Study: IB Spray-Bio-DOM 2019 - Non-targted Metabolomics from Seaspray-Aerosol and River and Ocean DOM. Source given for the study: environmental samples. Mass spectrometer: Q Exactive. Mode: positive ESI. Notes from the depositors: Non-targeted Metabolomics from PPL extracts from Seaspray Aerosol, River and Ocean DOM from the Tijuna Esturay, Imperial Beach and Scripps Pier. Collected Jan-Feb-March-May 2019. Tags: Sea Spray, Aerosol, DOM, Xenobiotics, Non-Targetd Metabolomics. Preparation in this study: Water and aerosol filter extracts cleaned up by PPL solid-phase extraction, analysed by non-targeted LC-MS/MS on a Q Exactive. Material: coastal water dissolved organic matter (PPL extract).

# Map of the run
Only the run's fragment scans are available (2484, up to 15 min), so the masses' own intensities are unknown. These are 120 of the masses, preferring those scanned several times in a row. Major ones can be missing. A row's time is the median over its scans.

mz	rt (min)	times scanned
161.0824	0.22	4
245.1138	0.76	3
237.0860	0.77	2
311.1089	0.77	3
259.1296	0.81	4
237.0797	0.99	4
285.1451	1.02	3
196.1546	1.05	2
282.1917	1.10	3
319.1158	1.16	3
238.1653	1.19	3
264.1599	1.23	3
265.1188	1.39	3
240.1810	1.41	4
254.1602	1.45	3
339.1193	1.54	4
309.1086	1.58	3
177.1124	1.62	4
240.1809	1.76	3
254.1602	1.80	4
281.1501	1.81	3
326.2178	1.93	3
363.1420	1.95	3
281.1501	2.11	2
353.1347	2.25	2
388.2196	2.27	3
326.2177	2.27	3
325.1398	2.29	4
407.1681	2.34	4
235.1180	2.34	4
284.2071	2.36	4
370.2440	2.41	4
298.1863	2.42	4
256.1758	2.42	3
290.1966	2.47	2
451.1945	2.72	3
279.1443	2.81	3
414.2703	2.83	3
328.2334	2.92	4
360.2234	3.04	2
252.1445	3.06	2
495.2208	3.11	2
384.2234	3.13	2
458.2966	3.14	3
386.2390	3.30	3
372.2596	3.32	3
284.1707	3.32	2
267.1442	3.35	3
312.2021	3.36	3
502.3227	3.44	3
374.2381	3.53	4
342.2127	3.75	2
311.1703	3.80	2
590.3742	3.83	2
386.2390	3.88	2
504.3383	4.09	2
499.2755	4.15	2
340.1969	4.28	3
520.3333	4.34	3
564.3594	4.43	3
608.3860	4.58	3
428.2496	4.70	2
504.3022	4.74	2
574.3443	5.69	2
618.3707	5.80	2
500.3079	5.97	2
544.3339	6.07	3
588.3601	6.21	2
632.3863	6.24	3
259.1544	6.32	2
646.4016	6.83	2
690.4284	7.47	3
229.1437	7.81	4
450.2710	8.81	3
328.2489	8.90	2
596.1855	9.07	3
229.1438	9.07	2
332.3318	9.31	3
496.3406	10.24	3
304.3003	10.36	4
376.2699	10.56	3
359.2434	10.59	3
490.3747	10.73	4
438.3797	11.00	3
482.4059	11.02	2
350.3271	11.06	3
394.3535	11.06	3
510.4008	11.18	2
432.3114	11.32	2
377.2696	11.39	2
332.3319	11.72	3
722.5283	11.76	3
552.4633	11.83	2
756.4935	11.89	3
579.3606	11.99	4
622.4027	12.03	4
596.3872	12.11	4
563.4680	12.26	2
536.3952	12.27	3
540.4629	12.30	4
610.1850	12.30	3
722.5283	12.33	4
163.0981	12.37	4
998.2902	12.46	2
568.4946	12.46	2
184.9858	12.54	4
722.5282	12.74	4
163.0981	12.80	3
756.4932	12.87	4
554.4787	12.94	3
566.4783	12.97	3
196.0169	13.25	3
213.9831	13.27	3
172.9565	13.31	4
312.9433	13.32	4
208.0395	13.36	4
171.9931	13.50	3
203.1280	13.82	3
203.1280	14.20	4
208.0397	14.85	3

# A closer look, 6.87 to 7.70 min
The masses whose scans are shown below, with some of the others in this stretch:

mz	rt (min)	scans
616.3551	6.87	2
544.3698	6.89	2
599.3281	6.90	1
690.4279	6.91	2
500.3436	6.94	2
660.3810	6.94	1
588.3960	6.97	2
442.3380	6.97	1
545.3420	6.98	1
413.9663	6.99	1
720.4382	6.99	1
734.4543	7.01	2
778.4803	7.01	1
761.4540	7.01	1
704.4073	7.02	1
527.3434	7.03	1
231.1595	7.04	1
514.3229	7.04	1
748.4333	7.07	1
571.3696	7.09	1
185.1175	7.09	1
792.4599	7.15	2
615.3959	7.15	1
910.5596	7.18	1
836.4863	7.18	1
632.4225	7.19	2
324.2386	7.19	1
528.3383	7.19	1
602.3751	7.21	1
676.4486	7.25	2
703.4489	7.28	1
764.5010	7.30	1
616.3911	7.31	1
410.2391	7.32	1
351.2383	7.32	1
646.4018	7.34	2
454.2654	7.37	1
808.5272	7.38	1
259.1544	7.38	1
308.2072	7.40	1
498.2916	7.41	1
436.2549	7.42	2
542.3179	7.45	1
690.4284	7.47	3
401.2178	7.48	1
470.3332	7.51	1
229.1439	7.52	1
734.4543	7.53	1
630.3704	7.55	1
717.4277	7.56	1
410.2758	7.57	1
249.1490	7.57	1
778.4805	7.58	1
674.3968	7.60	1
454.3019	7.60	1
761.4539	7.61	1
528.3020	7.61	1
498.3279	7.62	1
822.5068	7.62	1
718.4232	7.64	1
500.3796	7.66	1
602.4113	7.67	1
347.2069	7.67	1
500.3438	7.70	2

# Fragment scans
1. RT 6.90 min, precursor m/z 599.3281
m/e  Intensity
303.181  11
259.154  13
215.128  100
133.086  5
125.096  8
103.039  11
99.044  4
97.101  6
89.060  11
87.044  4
Composition C27H51O14+; not identified further. Another ion of the same compound would help confirm this. (p = 0.94).
Peak assignments:
  303.181: C15H27O6+
  259.154: C13H23O5+
  215.128: C11H19O4+
  125.096: C8H13O+
  103.039: C4H7O3+
  99.044: C5H7O2+
  97.101: C7H13+
  89.060: C4H9O2+
  87.044: C4H7O2+

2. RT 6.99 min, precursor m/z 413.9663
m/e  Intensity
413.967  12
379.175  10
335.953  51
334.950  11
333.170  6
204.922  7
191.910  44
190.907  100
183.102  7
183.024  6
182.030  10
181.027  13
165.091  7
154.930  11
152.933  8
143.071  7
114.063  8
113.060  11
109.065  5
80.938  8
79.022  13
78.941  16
Small ions: 165.091 C10H13O2+, 143.071 C7H11O3+, 113.060 C6H9O2+, 109.065 C7H9O+. No confident formula. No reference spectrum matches.

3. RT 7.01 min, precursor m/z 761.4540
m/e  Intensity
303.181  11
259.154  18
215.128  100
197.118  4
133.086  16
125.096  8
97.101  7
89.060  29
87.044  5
Composition C35H69O17+; not identified further. (p = 0.94).
Peak assignments:
  303.181: C15H27O6+
  259.154: C13H23O5+
  215.128: C11H19O4+
  197.118: C11H17O3+
  125.096: C8H13O+
  97.101: C7H13+
  89.060: C4H9O2+
  87.044: C4H7O2+

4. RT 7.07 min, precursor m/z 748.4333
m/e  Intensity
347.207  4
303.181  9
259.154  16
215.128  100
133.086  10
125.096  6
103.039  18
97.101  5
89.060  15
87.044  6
Ion C33H66NO17+, likely [M+NH4]+ of C33H62O17; structure open. (p = 0.93). Class: Carboxylic acids and derivatives.
Peak assignments:
  347.207: C17H31O7+
  303.181: C15H27O6+
  259.154: C13H23O5+
  215.128: C11H19O4+
  125.096: C8H13O+
  103.039: C4H7O3+
  97.101: C7H13+
  89.060: C4H9O2+
  87.044: C4H7O2+
Possible structures for C33H62O17 [M+NH4]+ (probability):
  O=C(O)CCCCCCCC(=O)OCCOCCOCCOCCOCCOCCOCCOCCOCCOCCOCCOCC(=O)O (in silico): 0.21
  not listed: 0.79

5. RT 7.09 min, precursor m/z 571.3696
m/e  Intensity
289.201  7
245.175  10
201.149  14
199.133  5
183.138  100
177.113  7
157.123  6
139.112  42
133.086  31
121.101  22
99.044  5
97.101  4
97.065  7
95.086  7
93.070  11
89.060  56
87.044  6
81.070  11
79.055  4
Composition C27H55O12+; not identified further. (p = 0.99). Class: Fatty Acyls.
Peak assignments:
  289.201: C15H29O5+
  245.175: C13H25O4+
  201.149: C11H21O3+
  199.133: C11H19O3+
  183.138: C11H19O2+
  177.113: C8H17O4+
  157.123: C9H17O2+
  139.112: C9H15O+
  121.101: C9H13+
  99.044: C5H7O2+
  97.101: C7H13+
  97.065: C6H9O+
  95.086: C7H11+
  93.070: C7H9+
  89.060: C4H9O2+
  87.044: C4H7O2+
  81.070: C6H9+
  79.055: C6H7+

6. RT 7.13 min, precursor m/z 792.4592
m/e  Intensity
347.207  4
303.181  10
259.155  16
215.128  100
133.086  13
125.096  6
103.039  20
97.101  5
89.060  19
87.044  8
Ion C35H70NO18+, likely [M+NH4]+ of C35H66O18; structure open. (p = 0.90). Class: Carboxylic acids and derivatives.
Peak assignments:
  347.207: C17H31O7+
  303.181: C15H27O6+
  259.155: C13H23O5+
  215.128: C11H19O4+
  125.096: C8H13O+
  103.039: C4H7O3+
  97.101: C7H13+
  89.060: C4H9O2+
  87.044: C4H7O2+
Possible structures for C35H66O18 [M+NH4]+ (probability):
  O=C(O)CCCCCCCC(=O)OCCOCCOCCOCCOCCOCCOCCOCCOCCOCCOCCOCCOCC(=O)O (in silico): 0.15
  not listed: 0.85

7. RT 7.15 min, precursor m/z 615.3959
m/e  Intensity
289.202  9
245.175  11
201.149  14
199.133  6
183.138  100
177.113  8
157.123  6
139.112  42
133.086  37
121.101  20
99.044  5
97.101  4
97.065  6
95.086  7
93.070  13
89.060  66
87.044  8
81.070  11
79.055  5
Composition C29H59O13+; not identified further. (p = 0.98).
Peak assignments:
  289.202: C15H29O5+
  245.175: C13H25O4+
  201.149: C11H21O3+
  199.133: C11H19O3+
  183.138: C11H19O2+
  177.113: C8H17O4+
  157.123: C9H17O2+
  139.112: C9H15O+
  121.101: C9H13+
  99.044: C5H7O2+
  97.101: C7H13+
  97.065: C6H9O+
  95.086: C7H11+
  93.070: C7H9+
  89.060: C4H9O2+
  87.044: C4H7O2+
  81.070: C6H9+
  79.055: C6H7+

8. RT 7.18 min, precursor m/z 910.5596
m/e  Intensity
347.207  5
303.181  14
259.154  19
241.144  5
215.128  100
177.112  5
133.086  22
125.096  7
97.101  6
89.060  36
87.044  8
Ion C41H84NO20+, likely [M+NH4]+ of C41H80O20; structure open. (p = 0.95). Class: Hydroxy acids and derivatives.
Peak assignments:
  347.207: C17H31O7+
  303.181: C15H27O6+
  259.154: C13H23O5+
  241.144: C13H21O4+
  215.128: C11H19O4+
  177.112: C8H17O4+
  125.096: C8H13O+
  97.101: C7H13+
  89.060: C4H9O2+
  87.044: C4H7O2+
Possible structures for C41H80O20 [M+NH4]+ (probability):
  O=C(O)CCCCCCCC(=O)OCCOCCOCCOCCOCCOCCOCCOCCOCCOCCOCCOCCOCCOCCOCCOCCO (in silico): 0.20
  not listed: 0.80

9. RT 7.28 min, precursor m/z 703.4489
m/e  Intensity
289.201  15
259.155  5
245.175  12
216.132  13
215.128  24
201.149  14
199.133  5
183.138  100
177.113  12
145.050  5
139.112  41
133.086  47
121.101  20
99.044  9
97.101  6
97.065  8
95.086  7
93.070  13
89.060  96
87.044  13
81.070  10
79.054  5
Ion formula probably C33H67O15+. Another ion of the same compound would help confirm this. (p = 0.89).
Peak assignments:
  289.201: C15H29O5+
  259.155: C13H23O5+
  245.175: C13H25O4+
  215.128: C11H19O4+
  201.149: C11H21O3+
  199.133: C11H19O3+
  183.138: C11H19O2+
  177.113: C8H17O4+
  145.050: C6H9O4+
  139.112: C9H15O+
  121.101: C9H13+
  99.044: C5H7O2+
  97.101: C7H13+
  97.065: C6H9O+
  95.086: C7H11+
  93.070: C7H9+
  89.060: C4H9O2+
  87.044: C4H7O2+
  81.070: C6H9+
  79.054: C6H7+

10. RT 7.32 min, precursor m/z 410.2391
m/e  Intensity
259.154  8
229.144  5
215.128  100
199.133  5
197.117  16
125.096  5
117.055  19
Ion C18H36NO9+, likely [M+NH4]+ of C18H32O9; structure open. (p = 0.95).
Peak assignments:
  259.154: C13H23O5+
  229.144: C12H21O4+
  215.128: C11H19O4+
  199.133: C11H19O3+
  197.117: C11H17O3+
  125.096: C8H13O+
  117.055: C5H9O3+

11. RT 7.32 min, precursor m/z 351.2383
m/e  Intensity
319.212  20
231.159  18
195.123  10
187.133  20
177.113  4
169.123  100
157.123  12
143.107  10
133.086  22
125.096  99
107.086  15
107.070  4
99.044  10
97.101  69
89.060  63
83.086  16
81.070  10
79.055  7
Ion C17H35O7+, likely [M+H]+ of C17H34O7; structure open. (p = 1.00). Class: Fatty Acyls.
Peak assignments:
  319.212: C16H31O6+ (loss of CH4O)
  231.159: C12H23O4+
  195.123: C8H19O5+
  187.133: C10H19O3+
  177.113: C8H17O4+
  169.123: C10H17O2+
  157.123: C9H17O2+
  143.107: C8H15O2+
  125.096: C8H13O+
  107.086: C8H11+
  107.070: C4H11O3+
  99.044: C5H7O2+
  97.101: C7H13+
  89.060: C4H9O2+
  83.086: C6H11+
  81.070: C6H9+
  79.055: C6H7+

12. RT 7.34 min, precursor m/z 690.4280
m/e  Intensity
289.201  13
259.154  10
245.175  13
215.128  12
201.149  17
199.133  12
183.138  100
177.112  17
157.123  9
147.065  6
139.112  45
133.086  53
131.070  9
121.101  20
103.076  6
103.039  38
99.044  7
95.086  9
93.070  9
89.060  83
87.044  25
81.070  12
Ion C31H64NO15+, likely [M+NH4]+ of C31H60O15; structure open. (p = 0.99).
Peak assignments:
  289.201: C15H29O5+
  259.154: C13H23O5+
  245.175: C13H25O4+
  215.128: C11H19O4+
  201.149: C11H21O3+
  199.133: C11H19O3+
  183.138: C11H19O2+
  177.112: C8H17O4+
  157.123: C9H17O2+
  147.065: C6H11O4+
  139.112: C9H15O+
  131.070: C6H11O3+
  121.101: C9H13+
  103.076: C5H11O2+
  103.039: C4H7O3+
  99.044: C5H7O2+
  95.086: C7H11+
  93.070: C7H9+
  89.060: C4H9O2+
  87.044: C4H7O2+
  81.070: C6H9+

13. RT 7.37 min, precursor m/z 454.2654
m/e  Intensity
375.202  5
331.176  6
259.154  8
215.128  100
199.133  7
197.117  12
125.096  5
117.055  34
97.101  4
Ion C20H40NO10+, likely [M+NH4]+ of C20H36O10; structure open. (p = 0.94).
Peak assignments:
  375.202: C18H31O8+
  259.154: C13H23O5+
  215.128: C11H19O4+
  199.133: C11H19O3+
  197.117: C11H17O3+
  125.096: C8H13O+
  117.055: C5H9O3+
  97.101: C7H13+

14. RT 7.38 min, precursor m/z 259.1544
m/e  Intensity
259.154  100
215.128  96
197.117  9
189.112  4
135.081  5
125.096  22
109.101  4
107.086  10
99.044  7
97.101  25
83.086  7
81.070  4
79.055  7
Composition C13H23O5+; not identified further. May be an in-source fragment. (p = 0.91).
Peak assignments:
  259.154: C13H23O5+ precursor
  215.128: C11H19O4+ (loss of C2H4O)
  197.117: C11H17O3+ (loss of C2H6O2)
  189.112: C9H17O4+ (loss of C4H6O)
  135.081: C9H11O+
  125.096: C8H13O+
  109.101: C8H13+
  107.086: C8H11+
  99.044: C5H7O2+
  97.101: C7H13+
  83.086: C6H11+
  81.070: C6H9+
  79.055: C6H7+

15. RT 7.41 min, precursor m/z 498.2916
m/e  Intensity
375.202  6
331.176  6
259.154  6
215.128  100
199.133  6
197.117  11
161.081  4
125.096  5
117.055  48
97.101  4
Ion C22H44NO11+, likely [M+NH4]+ of C22H40O11; structure open. (p = 0.99). Class: Carboxylic acids and derivatives.
Peak assignments:
  259.154: C13H23O5+
  215.128: C11H19O4+
  199.133: C11H19O3+
  197.117: C11H17O3+
  161.081: C7H13O4+
  125.096: C8H13O+
  117.055: C5H9O3+
  97.101: C7H13+

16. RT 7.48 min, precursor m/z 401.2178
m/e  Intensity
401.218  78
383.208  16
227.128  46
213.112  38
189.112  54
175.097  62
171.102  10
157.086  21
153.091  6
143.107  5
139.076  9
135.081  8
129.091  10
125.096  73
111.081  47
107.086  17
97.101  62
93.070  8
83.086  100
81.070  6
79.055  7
Ion formula probably C20H33O8+. (p = 0.70).
Peak assignments:
  401.218: C20H33O8+ precursor
  383.208: C20H31O7+ (loss of H2O)
  227.128: C12H19O4+
  213.112: C11H17O4+
  189.112: C9H17O4+
  175.097: C8H15O4+
  171.102: C9H15O3+
  157.086: C8H13O3+
  153.091: C9H13O2+
  143.107: C8H15O2+
  139.076: C8H11O2+
  135.081: C9H11O+
  129.091: C7H13O2+
  125.096: C8H13O+
  111.081: C7H11O+
  107.086: C8H11+
  97.101: C7H13+
  93.070: C7H9+
  83.086: C6H11+
  81.070: C6H9+
  79.055: C6H7+

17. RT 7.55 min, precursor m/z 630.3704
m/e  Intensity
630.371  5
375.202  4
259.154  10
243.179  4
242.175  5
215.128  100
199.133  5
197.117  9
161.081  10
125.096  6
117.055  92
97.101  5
Ion C28H56NO14+, likely [M+NH4]+ of C28H52O14; structure open. (p = 0.98). Class: Carboxylic acids and derivatives.
Peak assignments:
  630.371: C28H56NO14+ precursor
  259.154: C13H23O5+
  242.175: C13H24NO3+
  215.128: C11H19O4+
  199.133: C11H19O3+
  197.117: C11H17O3+
  161.081: C7H13O4+
  125.096: C8H13O+
  117.055: C5H9O3+
  97.101: C7H13+
Possible structures for C28H52O14 [M+NH4]+ (probability):
  COC(=O)COCCOCCOCCOCCOCCOCCOCCOCCOC(=O)CCCCCCCC(=O)O (in silico): 0.13
  not listed: 0.87

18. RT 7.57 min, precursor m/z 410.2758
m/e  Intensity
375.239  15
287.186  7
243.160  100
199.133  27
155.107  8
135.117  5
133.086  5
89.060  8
Ion C19H40NO8+, likely [M+NH4]+ of C19H36O8; structure open. Much of the strong signal is not assigned to this ion.

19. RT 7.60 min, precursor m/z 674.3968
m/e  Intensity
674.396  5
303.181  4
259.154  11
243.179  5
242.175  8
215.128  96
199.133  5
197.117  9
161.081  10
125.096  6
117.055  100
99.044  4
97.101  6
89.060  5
Ion C30H60NO15+, likely [M+NH4]+ of C30H56O15; structure open. (p = 0.99). Class: Carboxylic acids and derivatives.
Peak assignments:
  674.396: C30H60NO15+ precursor
  303.181: C15H27O6+
  259.154: C13H23O5+
  242.175: C13H24NO3+
  215.128: C11H19O4+
  199.133: C11H19O3+
  197.117: C11H17O3+
  161.081: C7H13O4+
  125.096: C8H13O+
  117.055: C5H9O3+
  99.044: C5H7O2+
  97.101: C7H13+
  89.060: C4H9O2+
Possible structures for C30H56O15 [M+NH4]+ (probability):
  COC(=O)COCCOCCOCCOCCOCCOCCOCCOCCOCCOC(=O)CCCCCCCC(=O)O (in silico): 0.16
  not listed: 0.84

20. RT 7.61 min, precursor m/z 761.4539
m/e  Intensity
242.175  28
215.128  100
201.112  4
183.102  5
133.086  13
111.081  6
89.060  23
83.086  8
Composition C35H69O17+; not identified further. Another ion of the same compound would help confirm this. (p = 0.92).
Peak assignments:
  215.128: C11H19O4+
  201.112: C10H17O4+
  183.102: C10H15O3+
  111.081: C7H11O+
  89.060: C4H9O2+
  83.086: C6H11+

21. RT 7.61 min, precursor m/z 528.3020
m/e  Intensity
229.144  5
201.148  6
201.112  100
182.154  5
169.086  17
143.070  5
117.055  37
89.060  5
Ranked ion formulas (unconfirmed): C23H46NO12+, score 0.83. Top candidate: [M+NH4]+ of C23H42O12. If C23H46NO12+: fragments: 229.144 C12H21O4+, 201.148 C11H21O3+, 201.112 C10H17O4+, 182.154 C11H20NO+, 169.086 C9H13O3+, 143.070 C7H11O3+, 117.055 C5H9O3+, 89.060 C4H9O2+. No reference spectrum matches.

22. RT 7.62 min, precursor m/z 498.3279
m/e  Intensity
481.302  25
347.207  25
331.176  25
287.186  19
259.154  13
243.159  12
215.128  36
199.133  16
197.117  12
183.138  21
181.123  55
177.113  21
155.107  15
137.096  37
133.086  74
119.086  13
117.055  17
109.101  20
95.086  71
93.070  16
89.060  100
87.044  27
Ion C23H48NO10+, likely [M+NH4]+ of C23H44O10; structure open. (p = 0.96).
Peak assignments:
  481.302: C23H45O10+ (loss of NH3)
  259.154: C13H23O5+
  243.159: C13H23O4+
  215.128: C11H19O4+
  199.133: C11H19O3+
  197.117: C11H17O3+
  183.138: C11H19O2+
  181.123: C11H17O2+
  177.113: C8H17O4+
  155.107: C9H15O2+
  137.096: C9H13O+
  119.086: C9H11+
  117.055: C5H9O3+
  109.101: C8H13+
  95.086: C7H11+
  93.070: C7H9+
  89.060: C4H9O2+
  87.044: C4H7O2+

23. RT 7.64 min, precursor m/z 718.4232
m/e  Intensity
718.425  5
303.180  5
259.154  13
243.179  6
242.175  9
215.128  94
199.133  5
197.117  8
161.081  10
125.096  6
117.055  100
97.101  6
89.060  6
Ion C32H64NO16+, likely [M+NH4]+ of C32H60O16; structure open. (p = 1.00). Class: Carboxylic acids and derivatives.
Peak assignments:
  718.425: C32H64NO16+ precursor
  303.180: C15H27O6+
  259.154: C13H23O5+
  242.175: C13H24NO3+
  215.128: C11H19O4+
  199.133: C11H19O3+
  197.117: C11H17O3+
  161.081: C7H13O4+
  125.096: C8H13O+
  117.055: C5H9O3+
  97.101: C7H13+
  89.060: C4H9O2+
Possible structures for C32H60O16 [M+NH4]+ (probability):
  COC(=O)COCCOCCOCCOCCOCCOCCOCCOCCOCCOCCOC(=O)CCCCCCCC(=O)O (in silico): 0.10
  not listed: 0.90

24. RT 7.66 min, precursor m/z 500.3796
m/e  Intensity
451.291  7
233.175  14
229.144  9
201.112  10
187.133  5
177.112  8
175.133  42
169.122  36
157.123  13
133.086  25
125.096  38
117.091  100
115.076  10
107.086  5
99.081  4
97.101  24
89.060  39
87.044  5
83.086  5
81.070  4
Likely PPG (8), CC(O)COC(C)COC(C)COC(C)COC(C)COC(C)COC(C)COC(C)CO or a close isomer (C24H50O9, [M+NH4]+). (p = 0.74). Class: Organooxygen compounds. A better scan would help confirm this.
Peak assignments:
  233.175: C12H25O4+
  229.144: C12H21O4+
  201.112: C10H17O4+
  187.133: C10H19O3+
  177.112: C8H17O4+
  175.133: C9H19O3+
  169.122: C10H17O2+
  157.123: C9H17O2+
  125.096: C8H13O+
  117.091: C6H13O2+
  115.076: C6H11O2+
  107.086: C8H11+
  99.081: C6H11O+
  97.101: C7H13+
  89.060: C4H9O2+
  87.044: C4H7O2+
  83.086: C6H11+
  81.070: C6H9+
Possible structures for C24H50O9 [M+NH4]+ (probability):
  PPG (8), CC(O)COC(C)COC(C)COC(C)COC(C)COC(C)COC(C)COC(C)CO: 0.19
  not listed: 0.81

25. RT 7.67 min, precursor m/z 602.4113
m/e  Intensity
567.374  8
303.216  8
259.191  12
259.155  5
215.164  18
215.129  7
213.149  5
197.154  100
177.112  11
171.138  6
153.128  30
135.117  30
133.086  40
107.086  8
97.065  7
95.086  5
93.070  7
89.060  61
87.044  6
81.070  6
Ion C28H60NO12+, likely [M+NH4]+ of C28H56O12; structure open. (p = 1.00).
Peak assignments:
  567.374: C28H55O11+ (loss of H2O + NH3)
  303.216: C16H31O5+
  259.191: C14H27O4+
  259.155: C13H23O5+
  215.164: C12H23O3+
  213.149: C12H21O3+
  197.154: C12H21O2+
  177.112: C8H17O4+
  171.138: C10H19O2+
  153.128: C10H17O+
  135.117: C10H15+
  107.086: C8H11+
  97.065: C6H9O+
  95.086: C7H11+
  93.070: C7H9+
  89.060: C4H9O2+
  87.044: C4H7O2+
  81.070: C6H9+

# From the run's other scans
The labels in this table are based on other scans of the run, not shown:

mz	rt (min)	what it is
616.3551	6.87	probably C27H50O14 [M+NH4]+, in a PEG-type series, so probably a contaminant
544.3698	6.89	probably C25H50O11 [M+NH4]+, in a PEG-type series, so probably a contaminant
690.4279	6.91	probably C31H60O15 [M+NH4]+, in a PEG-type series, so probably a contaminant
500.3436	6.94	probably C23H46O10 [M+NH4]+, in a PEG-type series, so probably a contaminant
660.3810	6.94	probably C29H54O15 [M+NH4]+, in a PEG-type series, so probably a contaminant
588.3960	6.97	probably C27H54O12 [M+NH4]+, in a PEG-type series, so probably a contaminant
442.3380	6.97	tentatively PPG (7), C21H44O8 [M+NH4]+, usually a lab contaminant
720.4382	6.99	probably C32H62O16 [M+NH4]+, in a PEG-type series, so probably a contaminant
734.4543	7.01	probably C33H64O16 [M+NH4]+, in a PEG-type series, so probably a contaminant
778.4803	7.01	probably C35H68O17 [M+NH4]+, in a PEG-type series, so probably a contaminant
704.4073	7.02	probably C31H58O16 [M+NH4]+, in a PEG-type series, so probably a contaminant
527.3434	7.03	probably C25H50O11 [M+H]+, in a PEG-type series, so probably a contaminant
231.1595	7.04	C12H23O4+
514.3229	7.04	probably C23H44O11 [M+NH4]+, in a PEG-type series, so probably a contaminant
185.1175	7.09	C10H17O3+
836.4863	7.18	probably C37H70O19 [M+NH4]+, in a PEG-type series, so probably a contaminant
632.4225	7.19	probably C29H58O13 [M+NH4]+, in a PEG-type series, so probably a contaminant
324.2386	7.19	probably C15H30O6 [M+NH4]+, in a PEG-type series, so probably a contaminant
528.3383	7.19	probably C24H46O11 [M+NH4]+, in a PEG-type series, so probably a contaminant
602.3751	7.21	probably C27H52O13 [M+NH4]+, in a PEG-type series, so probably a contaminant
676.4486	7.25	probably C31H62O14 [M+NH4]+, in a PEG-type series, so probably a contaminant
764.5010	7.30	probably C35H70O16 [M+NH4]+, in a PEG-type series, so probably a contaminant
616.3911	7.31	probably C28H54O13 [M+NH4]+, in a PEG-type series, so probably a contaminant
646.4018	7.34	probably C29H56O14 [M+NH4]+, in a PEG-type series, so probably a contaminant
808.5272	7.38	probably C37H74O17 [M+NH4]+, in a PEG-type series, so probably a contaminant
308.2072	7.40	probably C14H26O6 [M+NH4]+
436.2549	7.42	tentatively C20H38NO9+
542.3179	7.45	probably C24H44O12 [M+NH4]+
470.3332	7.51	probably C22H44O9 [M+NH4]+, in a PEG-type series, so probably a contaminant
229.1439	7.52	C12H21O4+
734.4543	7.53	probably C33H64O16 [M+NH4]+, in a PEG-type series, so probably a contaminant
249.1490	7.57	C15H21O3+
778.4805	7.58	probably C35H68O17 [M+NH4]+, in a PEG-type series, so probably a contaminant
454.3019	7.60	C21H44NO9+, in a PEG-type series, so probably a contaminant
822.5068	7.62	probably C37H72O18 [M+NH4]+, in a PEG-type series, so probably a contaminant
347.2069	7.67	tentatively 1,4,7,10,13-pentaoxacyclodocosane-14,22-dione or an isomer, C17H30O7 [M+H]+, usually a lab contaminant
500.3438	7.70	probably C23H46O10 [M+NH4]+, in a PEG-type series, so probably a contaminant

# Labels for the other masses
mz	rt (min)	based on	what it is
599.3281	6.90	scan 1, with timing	probably [M+H]+ of the molecule that gives 616.3551 (C27H50O14), in a PEG-type series, so probably a contaminant
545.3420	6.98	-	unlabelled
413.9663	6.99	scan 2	unlabelled
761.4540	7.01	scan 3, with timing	probably [M+H]+ of the molecule that gives 778.4803 (C35H68O17), in a PEG-type series, so probably a contaminant
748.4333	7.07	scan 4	probably C33H62O17 [M+NH4]+, in a PEG-type series, so probably a contaminant
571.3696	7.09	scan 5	C27H55O12+, in a PEG-type series, so probably a contaminant
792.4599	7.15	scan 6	probably C35H66O18 [M+NH4]+, in a PEG-type series, so probably a contaminant
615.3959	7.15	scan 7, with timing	probably [M+H]+ of the molecule that gives 632.4225 (C29H58O13), in a PEG-type series, so probably a contaminant
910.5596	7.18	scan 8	probably C41H80O20 [M+NH4]+, in a PEG-type series, so probably a contaminant
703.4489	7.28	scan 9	tentatively C33H67O15+
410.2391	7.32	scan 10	probably C18H32O9 [M+NH4]+
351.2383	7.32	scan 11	probably C17H34O7 [M+H]+
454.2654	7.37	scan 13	probably C20H36O10 [M+NH4]+
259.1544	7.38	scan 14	C13H23O5+
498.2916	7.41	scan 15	probably C22H40O11 [M+NH4]+
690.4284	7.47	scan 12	probably C31H60O15 [M+NH4]+, in a PEG-type series, so probably a contaminant
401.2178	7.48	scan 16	tentatively C20H33O8+
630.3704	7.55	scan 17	probably C28H52O14 [M+NH4]+
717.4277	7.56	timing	probably [M+H]+ of the molecule that gives 734.4543 (C33H64O16), in a PEG-type series, so probably a contaminant
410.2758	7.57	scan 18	probably C19H36O8 [M+NH4]+ (the spectrum may be mixed), in a PEG-type series, so probably a contaminant
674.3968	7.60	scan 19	probably C30H56O15 [M+NH4]+
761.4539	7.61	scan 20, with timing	probably [M+H]+ of the molecule that gives 778.4805 (C35H68O17), in a PEG-type series, so probably a contaminant
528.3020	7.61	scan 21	unlabelled
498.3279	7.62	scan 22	probably C23H44O10 [M+NH4]+, in a PEG-type series, so probably a contaminant
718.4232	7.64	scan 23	probably C32H60O16 [M+NH4]+
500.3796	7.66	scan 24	likely PPG (8) or an isomer, C24H50O9 [M+NH4]+, usually a lab contaminant
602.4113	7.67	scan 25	probably C28H56O12 [M+NH4]+, in a PEG-type series, so probably a contaminant

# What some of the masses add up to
- At 6.87 min, 2 masses probably come from one molecule, C27H50O14, in a PEG-type series, so probably a contaminant: 616.3551 [M+NH4]+ and 599.3281 [M+H]+.
- At 7.01 min, 2 masses probably come from one molecule, C35H68O17, in a PEG-type series, so probably a contaminant: 778.4803 [M+NH4]+ and 761.4540 [M+H]+.
- At 7.19 min, 2 masses probably come from one molecule, C29H58O13, in a PEG-type series, so probably a contaminant: 632.4225 [M+NH4]+ and 615.3959 [M+H]+.
- At 7.53 min, 2 masses probably come from one molecule, C33H64O16, in a PEG-type series, so probably a contaminant: 734.4543 [M+NH4]+ and 717.4277 [M+H]+.
- At 7.58 min, 2 masses probably come from one molecule, C35H68O17, in a PEG-type series, so probably a contaminant: 778.4805 [M+NH4]+ and 761.4539 [M+H]+.